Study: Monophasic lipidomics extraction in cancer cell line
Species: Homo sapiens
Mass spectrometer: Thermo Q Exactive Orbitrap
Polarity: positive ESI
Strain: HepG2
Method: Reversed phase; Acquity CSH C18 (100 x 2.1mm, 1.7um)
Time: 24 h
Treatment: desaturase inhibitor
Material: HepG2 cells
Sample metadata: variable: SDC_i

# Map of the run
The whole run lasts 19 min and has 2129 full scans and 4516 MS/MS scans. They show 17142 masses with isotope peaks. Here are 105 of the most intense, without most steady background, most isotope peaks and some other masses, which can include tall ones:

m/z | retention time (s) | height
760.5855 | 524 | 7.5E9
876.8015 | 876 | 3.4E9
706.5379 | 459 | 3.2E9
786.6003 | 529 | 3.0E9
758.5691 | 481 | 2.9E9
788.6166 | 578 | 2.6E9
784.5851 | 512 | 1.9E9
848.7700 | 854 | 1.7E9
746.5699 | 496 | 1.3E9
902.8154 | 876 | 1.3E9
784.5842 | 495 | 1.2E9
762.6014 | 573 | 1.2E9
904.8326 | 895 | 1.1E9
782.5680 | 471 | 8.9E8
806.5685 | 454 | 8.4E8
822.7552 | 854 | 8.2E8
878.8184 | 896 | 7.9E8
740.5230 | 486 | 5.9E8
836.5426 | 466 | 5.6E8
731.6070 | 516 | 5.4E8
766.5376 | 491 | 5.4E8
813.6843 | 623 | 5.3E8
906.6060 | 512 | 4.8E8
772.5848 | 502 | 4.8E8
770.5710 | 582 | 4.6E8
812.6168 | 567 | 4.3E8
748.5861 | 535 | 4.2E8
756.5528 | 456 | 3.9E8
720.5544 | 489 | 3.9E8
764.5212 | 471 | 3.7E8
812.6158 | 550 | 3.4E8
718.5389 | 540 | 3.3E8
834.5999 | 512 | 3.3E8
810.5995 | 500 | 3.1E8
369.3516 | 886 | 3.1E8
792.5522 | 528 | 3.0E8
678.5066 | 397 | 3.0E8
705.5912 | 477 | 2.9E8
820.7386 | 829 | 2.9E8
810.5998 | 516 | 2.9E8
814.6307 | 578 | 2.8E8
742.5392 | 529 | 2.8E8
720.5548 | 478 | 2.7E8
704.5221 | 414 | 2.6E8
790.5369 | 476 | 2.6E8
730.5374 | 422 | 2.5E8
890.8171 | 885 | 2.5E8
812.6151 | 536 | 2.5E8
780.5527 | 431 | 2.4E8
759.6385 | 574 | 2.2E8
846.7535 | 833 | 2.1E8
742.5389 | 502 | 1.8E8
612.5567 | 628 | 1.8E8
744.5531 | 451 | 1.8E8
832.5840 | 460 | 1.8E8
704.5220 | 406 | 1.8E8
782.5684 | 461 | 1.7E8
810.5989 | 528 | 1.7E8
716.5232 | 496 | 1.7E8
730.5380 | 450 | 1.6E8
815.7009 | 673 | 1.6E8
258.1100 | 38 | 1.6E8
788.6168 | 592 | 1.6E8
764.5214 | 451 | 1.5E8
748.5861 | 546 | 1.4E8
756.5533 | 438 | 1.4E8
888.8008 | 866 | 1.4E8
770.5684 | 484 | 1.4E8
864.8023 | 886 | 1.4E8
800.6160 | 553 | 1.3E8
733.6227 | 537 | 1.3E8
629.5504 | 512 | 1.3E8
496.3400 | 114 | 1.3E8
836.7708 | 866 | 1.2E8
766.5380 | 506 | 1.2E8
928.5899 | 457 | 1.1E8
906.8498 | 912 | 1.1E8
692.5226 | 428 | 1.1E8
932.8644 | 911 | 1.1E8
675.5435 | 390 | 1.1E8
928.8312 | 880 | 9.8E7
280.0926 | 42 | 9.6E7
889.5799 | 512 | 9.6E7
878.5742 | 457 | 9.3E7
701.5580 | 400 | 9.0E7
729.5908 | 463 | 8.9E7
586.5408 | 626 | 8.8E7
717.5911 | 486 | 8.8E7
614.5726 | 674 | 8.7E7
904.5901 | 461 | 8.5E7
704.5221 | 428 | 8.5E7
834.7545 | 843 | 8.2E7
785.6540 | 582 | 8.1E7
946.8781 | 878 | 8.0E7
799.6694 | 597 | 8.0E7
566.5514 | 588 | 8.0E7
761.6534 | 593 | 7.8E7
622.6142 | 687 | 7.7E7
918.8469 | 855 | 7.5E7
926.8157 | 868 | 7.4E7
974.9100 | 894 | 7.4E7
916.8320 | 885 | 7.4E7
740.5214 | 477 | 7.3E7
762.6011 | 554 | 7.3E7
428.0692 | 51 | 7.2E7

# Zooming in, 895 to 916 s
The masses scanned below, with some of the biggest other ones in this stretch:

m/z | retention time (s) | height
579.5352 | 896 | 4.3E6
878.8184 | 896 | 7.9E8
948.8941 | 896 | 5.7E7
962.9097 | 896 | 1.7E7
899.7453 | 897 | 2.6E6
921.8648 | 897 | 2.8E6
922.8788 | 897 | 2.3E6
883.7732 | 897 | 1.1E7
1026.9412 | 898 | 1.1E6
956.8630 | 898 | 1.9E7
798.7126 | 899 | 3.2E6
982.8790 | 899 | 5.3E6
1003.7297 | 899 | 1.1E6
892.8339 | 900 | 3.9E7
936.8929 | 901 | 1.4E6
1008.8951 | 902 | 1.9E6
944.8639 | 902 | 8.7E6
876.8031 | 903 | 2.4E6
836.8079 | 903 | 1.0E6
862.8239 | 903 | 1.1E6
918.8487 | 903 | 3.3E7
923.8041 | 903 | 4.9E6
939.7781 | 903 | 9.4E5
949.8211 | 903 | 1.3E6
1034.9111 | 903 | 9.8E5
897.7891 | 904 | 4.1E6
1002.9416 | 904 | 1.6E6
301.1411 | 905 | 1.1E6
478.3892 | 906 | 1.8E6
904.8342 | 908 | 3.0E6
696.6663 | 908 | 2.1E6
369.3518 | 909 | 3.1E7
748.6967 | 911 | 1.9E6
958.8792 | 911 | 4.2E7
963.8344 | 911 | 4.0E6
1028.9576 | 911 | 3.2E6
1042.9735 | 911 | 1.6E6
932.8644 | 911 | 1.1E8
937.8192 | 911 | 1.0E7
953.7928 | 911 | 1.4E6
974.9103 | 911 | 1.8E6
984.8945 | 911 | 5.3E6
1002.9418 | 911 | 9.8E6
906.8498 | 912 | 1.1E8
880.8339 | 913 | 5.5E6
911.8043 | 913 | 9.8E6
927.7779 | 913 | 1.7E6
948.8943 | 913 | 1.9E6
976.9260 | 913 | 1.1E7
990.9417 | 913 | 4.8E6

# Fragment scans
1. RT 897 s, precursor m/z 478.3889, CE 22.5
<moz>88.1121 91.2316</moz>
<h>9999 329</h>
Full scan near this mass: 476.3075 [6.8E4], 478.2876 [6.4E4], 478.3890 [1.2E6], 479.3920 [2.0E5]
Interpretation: The ion is C29H52NO4+. This scan alone may not settle the call. (p = 0.95).
Peaks:
88.1121 C5H14N+

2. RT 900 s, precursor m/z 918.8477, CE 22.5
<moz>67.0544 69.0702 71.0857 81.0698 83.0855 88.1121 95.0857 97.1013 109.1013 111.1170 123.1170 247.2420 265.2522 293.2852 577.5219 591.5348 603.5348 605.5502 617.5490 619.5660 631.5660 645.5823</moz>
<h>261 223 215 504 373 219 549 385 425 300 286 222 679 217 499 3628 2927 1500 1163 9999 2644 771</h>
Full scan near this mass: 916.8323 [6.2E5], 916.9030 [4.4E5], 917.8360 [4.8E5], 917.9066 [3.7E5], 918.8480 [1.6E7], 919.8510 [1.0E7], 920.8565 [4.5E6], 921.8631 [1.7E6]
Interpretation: Lipid: TG 55:2 (C58H108O6, [M+NH4]+).
Peaks:
81.0698 C6H9+
95.0857 C7H11+
109.1013 C8H13+
265.2522 C18H33O+
577.5219 C37H69O4+
591.5348 C38H71O4+
603.5348 C39H71O4+
605.5502 C39H73O4+
617.5490 C40H73O4+
619.5660 C40H75O4+
631.5660 C41H75O4+
645.5823 C42H77O4+

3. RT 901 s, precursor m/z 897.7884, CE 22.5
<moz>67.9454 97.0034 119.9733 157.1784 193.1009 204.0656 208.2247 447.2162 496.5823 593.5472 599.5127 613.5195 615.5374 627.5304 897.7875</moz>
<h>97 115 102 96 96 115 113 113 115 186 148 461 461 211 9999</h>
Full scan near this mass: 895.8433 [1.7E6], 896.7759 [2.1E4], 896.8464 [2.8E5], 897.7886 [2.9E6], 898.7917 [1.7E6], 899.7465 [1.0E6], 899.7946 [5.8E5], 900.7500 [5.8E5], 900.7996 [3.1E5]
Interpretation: Ion formula probably C56H106NaO6+.
Peaks:
193.1009 C15H13+
613.5195 C38H70NaO4+
615.5374 C40H71O4+
627.5304 C39H72NaO4+
897.7875 precursor

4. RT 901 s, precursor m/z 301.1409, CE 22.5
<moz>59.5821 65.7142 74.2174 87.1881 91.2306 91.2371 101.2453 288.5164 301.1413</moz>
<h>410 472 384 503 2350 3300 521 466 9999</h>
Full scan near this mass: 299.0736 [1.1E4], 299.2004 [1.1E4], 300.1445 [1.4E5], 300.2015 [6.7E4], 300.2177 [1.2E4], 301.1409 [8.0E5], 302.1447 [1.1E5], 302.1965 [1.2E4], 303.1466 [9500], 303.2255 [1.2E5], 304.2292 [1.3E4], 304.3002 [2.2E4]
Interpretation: The ion is C16H22NaO4+. Another ion of the same compound would help confirm this.

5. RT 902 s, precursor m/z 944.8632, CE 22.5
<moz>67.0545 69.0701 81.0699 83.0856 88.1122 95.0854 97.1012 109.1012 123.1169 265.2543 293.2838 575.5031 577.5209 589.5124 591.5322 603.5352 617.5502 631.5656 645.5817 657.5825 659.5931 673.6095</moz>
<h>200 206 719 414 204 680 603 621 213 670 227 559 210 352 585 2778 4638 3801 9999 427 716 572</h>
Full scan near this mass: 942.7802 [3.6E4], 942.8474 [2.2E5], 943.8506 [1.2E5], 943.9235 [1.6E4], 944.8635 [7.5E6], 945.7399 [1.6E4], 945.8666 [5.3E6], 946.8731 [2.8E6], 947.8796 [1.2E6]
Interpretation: [M+NH4]+ of TG 57:3, C60H110O6 (rule-based lipid annotation).
Peaks:
81.0699 C6H9+
83.0856 C6H11+
95.0854 C7H11+
97.1012 C7H13+
109.1012 C8H13+
575.5031 C37H67O4+
591.5322 C38H71O4+
603.5352 C39H71O4+
617.5502 C40H73O4+
631.5656 C41H75O4+
645.5817 C42H77O4+
657.5825 C43H77O4+
673.6095 C44H81O4+

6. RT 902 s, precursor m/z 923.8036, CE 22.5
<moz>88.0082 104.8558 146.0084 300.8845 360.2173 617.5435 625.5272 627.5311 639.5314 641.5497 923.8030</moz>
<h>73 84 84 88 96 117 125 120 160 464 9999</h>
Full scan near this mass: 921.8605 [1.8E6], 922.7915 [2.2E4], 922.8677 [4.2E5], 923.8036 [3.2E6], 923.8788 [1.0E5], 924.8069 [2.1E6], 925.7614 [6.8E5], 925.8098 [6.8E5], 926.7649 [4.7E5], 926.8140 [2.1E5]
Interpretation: Comes out with scan 2, and together they fit one molecule, C58H108O6, as [M+NH4]+ there and [M+Na]+ here. So this ion is probably C58H108NaO6+.
Peaks:
639.5314 C40H72NaO4+
923.8030 precursor

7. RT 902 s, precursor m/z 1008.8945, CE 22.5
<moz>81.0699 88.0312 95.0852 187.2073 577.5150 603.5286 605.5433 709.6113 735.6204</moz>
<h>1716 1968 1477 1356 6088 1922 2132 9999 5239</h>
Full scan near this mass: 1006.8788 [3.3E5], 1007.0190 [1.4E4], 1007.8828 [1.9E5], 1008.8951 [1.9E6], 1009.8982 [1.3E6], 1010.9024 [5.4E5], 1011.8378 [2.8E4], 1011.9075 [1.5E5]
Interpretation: The ion is C65H118NO6+. This scan alone may not settle the call.

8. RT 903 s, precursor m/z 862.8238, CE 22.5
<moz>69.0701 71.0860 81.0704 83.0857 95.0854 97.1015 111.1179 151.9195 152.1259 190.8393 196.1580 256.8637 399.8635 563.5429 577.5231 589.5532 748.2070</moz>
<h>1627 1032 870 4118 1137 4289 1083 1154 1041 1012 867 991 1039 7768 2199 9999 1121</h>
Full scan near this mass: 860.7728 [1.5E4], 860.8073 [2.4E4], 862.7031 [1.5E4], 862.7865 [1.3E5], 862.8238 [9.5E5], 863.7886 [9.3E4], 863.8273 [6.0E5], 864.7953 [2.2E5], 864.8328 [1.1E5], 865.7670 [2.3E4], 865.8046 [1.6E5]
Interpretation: C55H108NO5+; most likely C55H104O5 as [M+NH4]+. No structure assigned. (p = 0.95). Likely class: Glycerolipids.
Peaks:
69.0701 C5H9+
71.0860 C5H11+
81.0704 C6H9+
83.0857 C6H11+
95.0854 C7H11+
97.1015 C7H13+
563.5429 C37H71O3+
589.5532 C39H73O3+

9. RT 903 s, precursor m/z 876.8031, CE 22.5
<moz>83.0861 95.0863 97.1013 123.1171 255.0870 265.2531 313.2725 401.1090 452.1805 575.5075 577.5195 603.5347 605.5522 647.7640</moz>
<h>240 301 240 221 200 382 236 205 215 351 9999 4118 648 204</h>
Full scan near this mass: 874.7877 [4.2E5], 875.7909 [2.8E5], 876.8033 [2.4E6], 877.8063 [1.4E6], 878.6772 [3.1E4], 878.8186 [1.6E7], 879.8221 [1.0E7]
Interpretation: [M+NH4]+ of TG 52:2, C55H102O6 (rule-based lipid annotation).
Peaks:
577.5195 C37H69O4+
603.5347 C39H71O4+
605.5522 C39H73O4+

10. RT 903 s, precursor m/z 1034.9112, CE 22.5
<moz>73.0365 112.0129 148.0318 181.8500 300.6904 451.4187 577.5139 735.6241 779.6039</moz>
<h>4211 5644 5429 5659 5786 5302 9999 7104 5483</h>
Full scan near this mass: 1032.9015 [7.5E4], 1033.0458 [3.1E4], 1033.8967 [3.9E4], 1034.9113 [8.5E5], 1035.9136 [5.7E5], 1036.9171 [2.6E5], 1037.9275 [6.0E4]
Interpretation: Ion formula probably C67H120NO6+.

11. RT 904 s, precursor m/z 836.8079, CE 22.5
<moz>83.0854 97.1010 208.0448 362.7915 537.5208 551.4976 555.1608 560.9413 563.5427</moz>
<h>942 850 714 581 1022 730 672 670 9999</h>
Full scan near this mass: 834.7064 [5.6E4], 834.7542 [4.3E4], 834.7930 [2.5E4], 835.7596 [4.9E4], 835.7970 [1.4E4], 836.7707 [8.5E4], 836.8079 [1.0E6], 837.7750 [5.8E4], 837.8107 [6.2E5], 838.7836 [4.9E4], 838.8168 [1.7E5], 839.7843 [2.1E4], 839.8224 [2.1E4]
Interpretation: C53H106NO5+; most likely C53H102O5 as [M+NH4]+. No structure assigned. (p = 0.84). Likely class: Glycerolipids. This scan alone may not settle the call.
Peaks:
83.0854 C6H11+
97.1010 C7H13+
563.5427 C37H71O3+

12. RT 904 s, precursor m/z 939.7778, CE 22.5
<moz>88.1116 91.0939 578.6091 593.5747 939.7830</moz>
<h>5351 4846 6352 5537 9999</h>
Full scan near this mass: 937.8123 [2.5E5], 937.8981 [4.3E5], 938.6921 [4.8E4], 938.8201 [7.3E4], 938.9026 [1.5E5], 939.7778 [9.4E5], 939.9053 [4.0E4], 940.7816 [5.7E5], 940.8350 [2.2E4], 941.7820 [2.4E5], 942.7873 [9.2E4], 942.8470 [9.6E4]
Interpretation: Appears at about the same time as scan 2, and together they fit one molecule, C58H108O6, as [M+NH4]+ there and [M+K]+ here. The ion is then C58H108KO6+.

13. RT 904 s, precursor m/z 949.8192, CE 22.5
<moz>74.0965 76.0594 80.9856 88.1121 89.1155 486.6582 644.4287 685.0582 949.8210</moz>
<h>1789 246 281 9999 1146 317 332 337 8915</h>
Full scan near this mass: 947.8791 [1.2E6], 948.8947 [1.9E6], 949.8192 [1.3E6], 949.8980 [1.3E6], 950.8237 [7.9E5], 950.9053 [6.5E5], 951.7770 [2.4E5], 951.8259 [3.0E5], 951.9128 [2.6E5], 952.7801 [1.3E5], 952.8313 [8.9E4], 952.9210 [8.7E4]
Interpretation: Comes out with scan 5, and the two masses fit one molecule, C60H110O6, as [M+NH4]+ there and [M+Na]+ here. The ion is then C60H110NaO6+.

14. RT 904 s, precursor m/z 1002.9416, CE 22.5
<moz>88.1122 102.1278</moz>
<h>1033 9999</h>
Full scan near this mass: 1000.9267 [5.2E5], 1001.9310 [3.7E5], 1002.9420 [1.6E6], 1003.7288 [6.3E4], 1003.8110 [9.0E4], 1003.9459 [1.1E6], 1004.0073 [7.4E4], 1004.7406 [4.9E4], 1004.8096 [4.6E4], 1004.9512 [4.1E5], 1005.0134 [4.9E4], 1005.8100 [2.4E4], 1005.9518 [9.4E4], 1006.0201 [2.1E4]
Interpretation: Ion formula probably C64H124NO6+. (p = 0.66)

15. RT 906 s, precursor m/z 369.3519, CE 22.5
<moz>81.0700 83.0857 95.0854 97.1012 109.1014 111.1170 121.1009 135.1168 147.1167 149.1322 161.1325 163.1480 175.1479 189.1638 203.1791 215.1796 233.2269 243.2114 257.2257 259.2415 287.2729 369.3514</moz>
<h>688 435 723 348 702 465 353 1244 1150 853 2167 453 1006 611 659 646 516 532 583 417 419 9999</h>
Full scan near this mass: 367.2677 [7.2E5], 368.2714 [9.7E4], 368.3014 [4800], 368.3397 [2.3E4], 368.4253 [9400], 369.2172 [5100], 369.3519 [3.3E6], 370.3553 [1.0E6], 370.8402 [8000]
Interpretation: The ion is C27H45+. (p = 1.00). Likely class: Steroids and steroid derivatives. Possibly formed in the source.
Peaks:
81.0700 C6H9+
83.0857 C6H11+
95.0854 C7H11+
97.1012 C7H13+
109.1014 C8H13+
111.1170 C8H15+
121.1009 C9H13+
135.1168 C10H15+
147.1167 C11H15+
149.1322 C11H17+
161.1325 C12H17+
163.1480 C12H19+
175.1479 C13H19+
189.1638 C14H21+
203.1791 C15H23+
215.1796 C16H23+
233.2269 C17H29+
243.2114 C18H27+
257.2257 C19H29+
259.2415 C19H31+
287.2729 C21H35+ (C6H10 lost)
369.3514 precursor

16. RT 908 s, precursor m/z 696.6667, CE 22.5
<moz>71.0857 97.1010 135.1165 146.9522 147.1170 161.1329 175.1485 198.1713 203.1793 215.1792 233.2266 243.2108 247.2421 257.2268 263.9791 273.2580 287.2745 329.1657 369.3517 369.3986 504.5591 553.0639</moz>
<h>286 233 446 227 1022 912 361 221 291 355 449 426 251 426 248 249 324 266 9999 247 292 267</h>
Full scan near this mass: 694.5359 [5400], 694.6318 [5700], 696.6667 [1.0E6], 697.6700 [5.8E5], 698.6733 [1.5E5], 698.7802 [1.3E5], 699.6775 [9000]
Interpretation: cholesteryl ester; CE 20:1; C47H82O2; [M+NH4]+.
Peaks:
135.1165 C10H15+
147.1170 C11H15+
161.1329 C12H17+
233.2266 C17H29+
243.2108 C18H27+
257.2268 C19H29+
369.3517 C27H45+

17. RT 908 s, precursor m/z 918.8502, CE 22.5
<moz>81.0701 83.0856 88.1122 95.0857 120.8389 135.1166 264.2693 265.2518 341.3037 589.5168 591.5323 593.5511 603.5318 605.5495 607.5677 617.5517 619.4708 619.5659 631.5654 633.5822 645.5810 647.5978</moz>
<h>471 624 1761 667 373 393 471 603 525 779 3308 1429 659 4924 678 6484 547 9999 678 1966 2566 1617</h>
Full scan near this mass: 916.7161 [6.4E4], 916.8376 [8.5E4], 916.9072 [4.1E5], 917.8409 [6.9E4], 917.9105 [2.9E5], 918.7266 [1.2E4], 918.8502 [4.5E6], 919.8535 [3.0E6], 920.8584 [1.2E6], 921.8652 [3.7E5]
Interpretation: The ion is C58H112NO6+. (p = 1.00). Likely class: Glycerolipids.
Peaks:
81.0701 C6H9+
83.0856 C6H11+
95.0857 C7H11+
264.2693 C18H34N+
265.2518 C18H33O+
341.3037 C21H41O3+
589.5168 C38H69O4+
591.5323 C38H71O4+
593.5511 C38H73O4+
603.5318 C39H71O4+
605.5495 C39H73O4+
607.5677 C39H75O4+
617.5517 C40H73O4+
619.5659 C40H75O4+
631.5654 C41H75O4+
633.5822 C41H77O4+
645.5810 C42H77O4+
647.5978 C42H79O4+

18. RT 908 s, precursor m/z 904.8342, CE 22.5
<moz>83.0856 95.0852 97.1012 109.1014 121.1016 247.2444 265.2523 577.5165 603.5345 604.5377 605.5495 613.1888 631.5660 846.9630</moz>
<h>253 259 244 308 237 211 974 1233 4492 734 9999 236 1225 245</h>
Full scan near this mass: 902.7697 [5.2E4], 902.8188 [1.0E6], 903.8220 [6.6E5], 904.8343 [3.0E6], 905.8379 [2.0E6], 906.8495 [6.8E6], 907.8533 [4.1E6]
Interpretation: Lipid: TG 54:2 (C57H106O6, [M+NH4]+).
Peaks:
265.2523 C18H33O+
577.5165 C37H69O4+
603.5345 C39H71O4+
605.5495 C39H73O4+
631.5660 C41H75O4+

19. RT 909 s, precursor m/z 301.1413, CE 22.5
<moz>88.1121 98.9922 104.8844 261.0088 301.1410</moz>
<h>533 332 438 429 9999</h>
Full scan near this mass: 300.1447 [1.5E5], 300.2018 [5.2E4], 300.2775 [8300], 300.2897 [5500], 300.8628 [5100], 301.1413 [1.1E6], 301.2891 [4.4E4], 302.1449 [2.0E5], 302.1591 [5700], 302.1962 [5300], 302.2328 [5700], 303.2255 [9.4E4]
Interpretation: The ion is C16H22NaO4+. Another ion of the same compound would help confirm this.

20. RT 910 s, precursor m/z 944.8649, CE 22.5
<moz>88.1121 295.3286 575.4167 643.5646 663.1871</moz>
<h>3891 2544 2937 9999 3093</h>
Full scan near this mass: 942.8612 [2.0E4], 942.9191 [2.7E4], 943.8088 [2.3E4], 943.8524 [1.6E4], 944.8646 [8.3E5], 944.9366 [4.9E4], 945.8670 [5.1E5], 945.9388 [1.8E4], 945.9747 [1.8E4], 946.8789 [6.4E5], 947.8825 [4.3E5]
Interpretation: The ion is C60H114NO6+. (p = 0.94). Likely class: Glycerolipids.
Peaks:
643.5646 C42H75O4+

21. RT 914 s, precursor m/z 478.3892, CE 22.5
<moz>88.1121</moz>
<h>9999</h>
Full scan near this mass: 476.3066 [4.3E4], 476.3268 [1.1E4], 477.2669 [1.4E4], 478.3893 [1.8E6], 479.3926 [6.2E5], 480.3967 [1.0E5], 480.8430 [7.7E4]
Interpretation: The ion is C29H52NO4+. (p = 0.97).
Peaks:
88.1121 C5H14N+

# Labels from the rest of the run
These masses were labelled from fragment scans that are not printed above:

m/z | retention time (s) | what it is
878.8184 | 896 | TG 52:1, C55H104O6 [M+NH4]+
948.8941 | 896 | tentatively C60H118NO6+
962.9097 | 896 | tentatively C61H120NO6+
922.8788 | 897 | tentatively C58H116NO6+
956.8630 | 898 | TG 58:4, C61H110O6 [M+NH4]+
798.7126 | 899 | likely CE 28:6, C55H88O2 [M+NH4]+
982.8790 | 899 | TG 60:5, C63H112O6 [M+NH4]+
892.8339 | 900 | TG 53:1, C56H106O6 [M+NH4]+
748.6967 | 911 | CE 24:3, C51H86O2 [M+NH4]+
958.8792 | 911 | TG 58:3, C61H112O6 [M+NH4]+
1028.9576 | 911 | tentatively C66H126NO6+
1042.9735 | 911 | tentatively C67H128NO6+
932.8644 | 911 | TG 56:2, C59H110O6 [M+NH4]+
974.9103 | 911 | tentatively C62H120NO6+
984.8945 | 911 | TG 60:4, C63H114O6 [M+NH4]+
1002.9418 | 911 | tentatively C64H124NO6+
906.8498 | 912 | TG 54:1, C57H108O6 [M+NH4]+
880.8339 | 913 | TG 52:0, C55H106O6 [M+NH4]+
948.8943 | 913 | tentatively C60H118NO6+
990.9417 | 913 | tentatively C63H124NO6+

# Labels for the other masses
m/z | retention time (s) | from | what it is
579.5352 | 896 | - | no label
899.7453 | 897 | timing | probably [M+K]+ of the molecule that gives 878.8184 (TG 52:1)
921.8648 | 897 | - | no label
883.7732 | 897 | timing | probably [M+Na]+ of the molecule that gives 878.8184 (TG 52:1)
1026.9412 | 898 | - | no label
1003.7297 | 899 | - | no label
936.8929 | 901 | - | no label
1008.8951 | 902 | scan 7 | probably C65H118NO6+
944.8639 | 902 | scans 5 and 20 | TG 57:3, C60H110O6 [M+NH4]+
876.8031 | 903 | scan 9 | TG 52:2, C55H102O6 [M+NH4]+
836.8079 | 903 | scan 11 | probably C53H102O5 [M+NH4]+
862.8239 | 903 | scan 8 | probably C55H104O5 [M+NH4]+
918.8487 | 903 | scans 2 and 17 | TG 55:2, C58H108O6 [M+NH4]+
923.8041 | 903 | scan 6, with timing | probably [M+Na]+ of the molecule that gives 918.8487 (TG 55:2)
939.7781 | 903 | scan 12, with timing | probably [M+K]+ of the molecule that gives 918.8487 (TG 55:2)
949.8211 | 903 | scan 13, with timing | probably [M+Na]+ of the molecule that gives 944.8639 (TG 57:3)
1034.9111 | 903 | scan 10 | tentatively C67H120NO6+
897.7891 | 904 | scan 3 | tentatively C56H106NaO6+
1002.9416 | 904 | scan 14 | tentatively C64H124NO6+
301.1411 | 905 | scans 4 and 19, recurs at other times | probably C16H22NaO4+ (perhaps background, or a peak's tail)
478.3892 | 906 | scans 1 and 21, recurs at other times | probably C29H52NO4+ (perhaps background, or a peak's tail)
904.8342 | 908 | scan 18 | TG 54:2, C57H106O6 [M+NH4]+
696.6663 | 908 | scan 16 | CE 20:1, C47H82O2 [M+NH4]+
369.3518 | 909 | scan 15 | C27H45+
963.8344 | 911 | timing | probably [M+Na]+ of the molecule that gives 958.8792 (TG 58:3)
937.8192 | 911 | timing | probably [M+Na]+ of the molecule that gives 932.8644 (TG 56:2)
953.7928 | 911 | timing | probably [M+K]+ of the molecule that gives 932.8644 (TG 56:2)
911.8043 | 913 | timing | probably [M+Na]+ of the molecule that gives 906.8498 (TG 54:1)
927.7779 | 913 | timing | probably [M+K]+ of the molecule that gives 906.8498 (TG 54:1)
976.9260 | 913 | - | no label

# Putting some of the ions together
- At 896 s, 3 masses probably come from one molecule, TG 52:1 (C55H104O6): 878.8184 [M+NH4]+, 883.7732 [M+Na]+ and 899.7453 [M+K]+.
- At 902 s, 2 masses probably come from one molecule, TG 57:3 (C60H110O6): 944.8639 [M+NH4]+ and 949.8211 [M+Na]+.
- At 903 s, 3 masses probably come from one molecule, TG 55:2 (C58H108O6): 918.8487 [M+NH4]+, 923.8041 [M+Na]+ and 939.7781 [M+K]+.
- At 911 s, 2 masses probably come from one molecule, TG 58:3 (C61H112O6): 958.8792 [M+NH4]+ and 963.8344 [M+Na]+.
- At 911 s, 3 masses probably come from one molecule, TG 56:2 (C59H110O6): 932.8644 [M+NH4]+, 937.8192 [M+Na]+ and 953.7928 [M+K]+.
- At 912 s, 3 masses probably come from one molecule, TG 54:1 (C57H108O6): 906.8498 [M+NH4]+, 911.8043 [M+Na]+ and 927.7779 [M+K]+.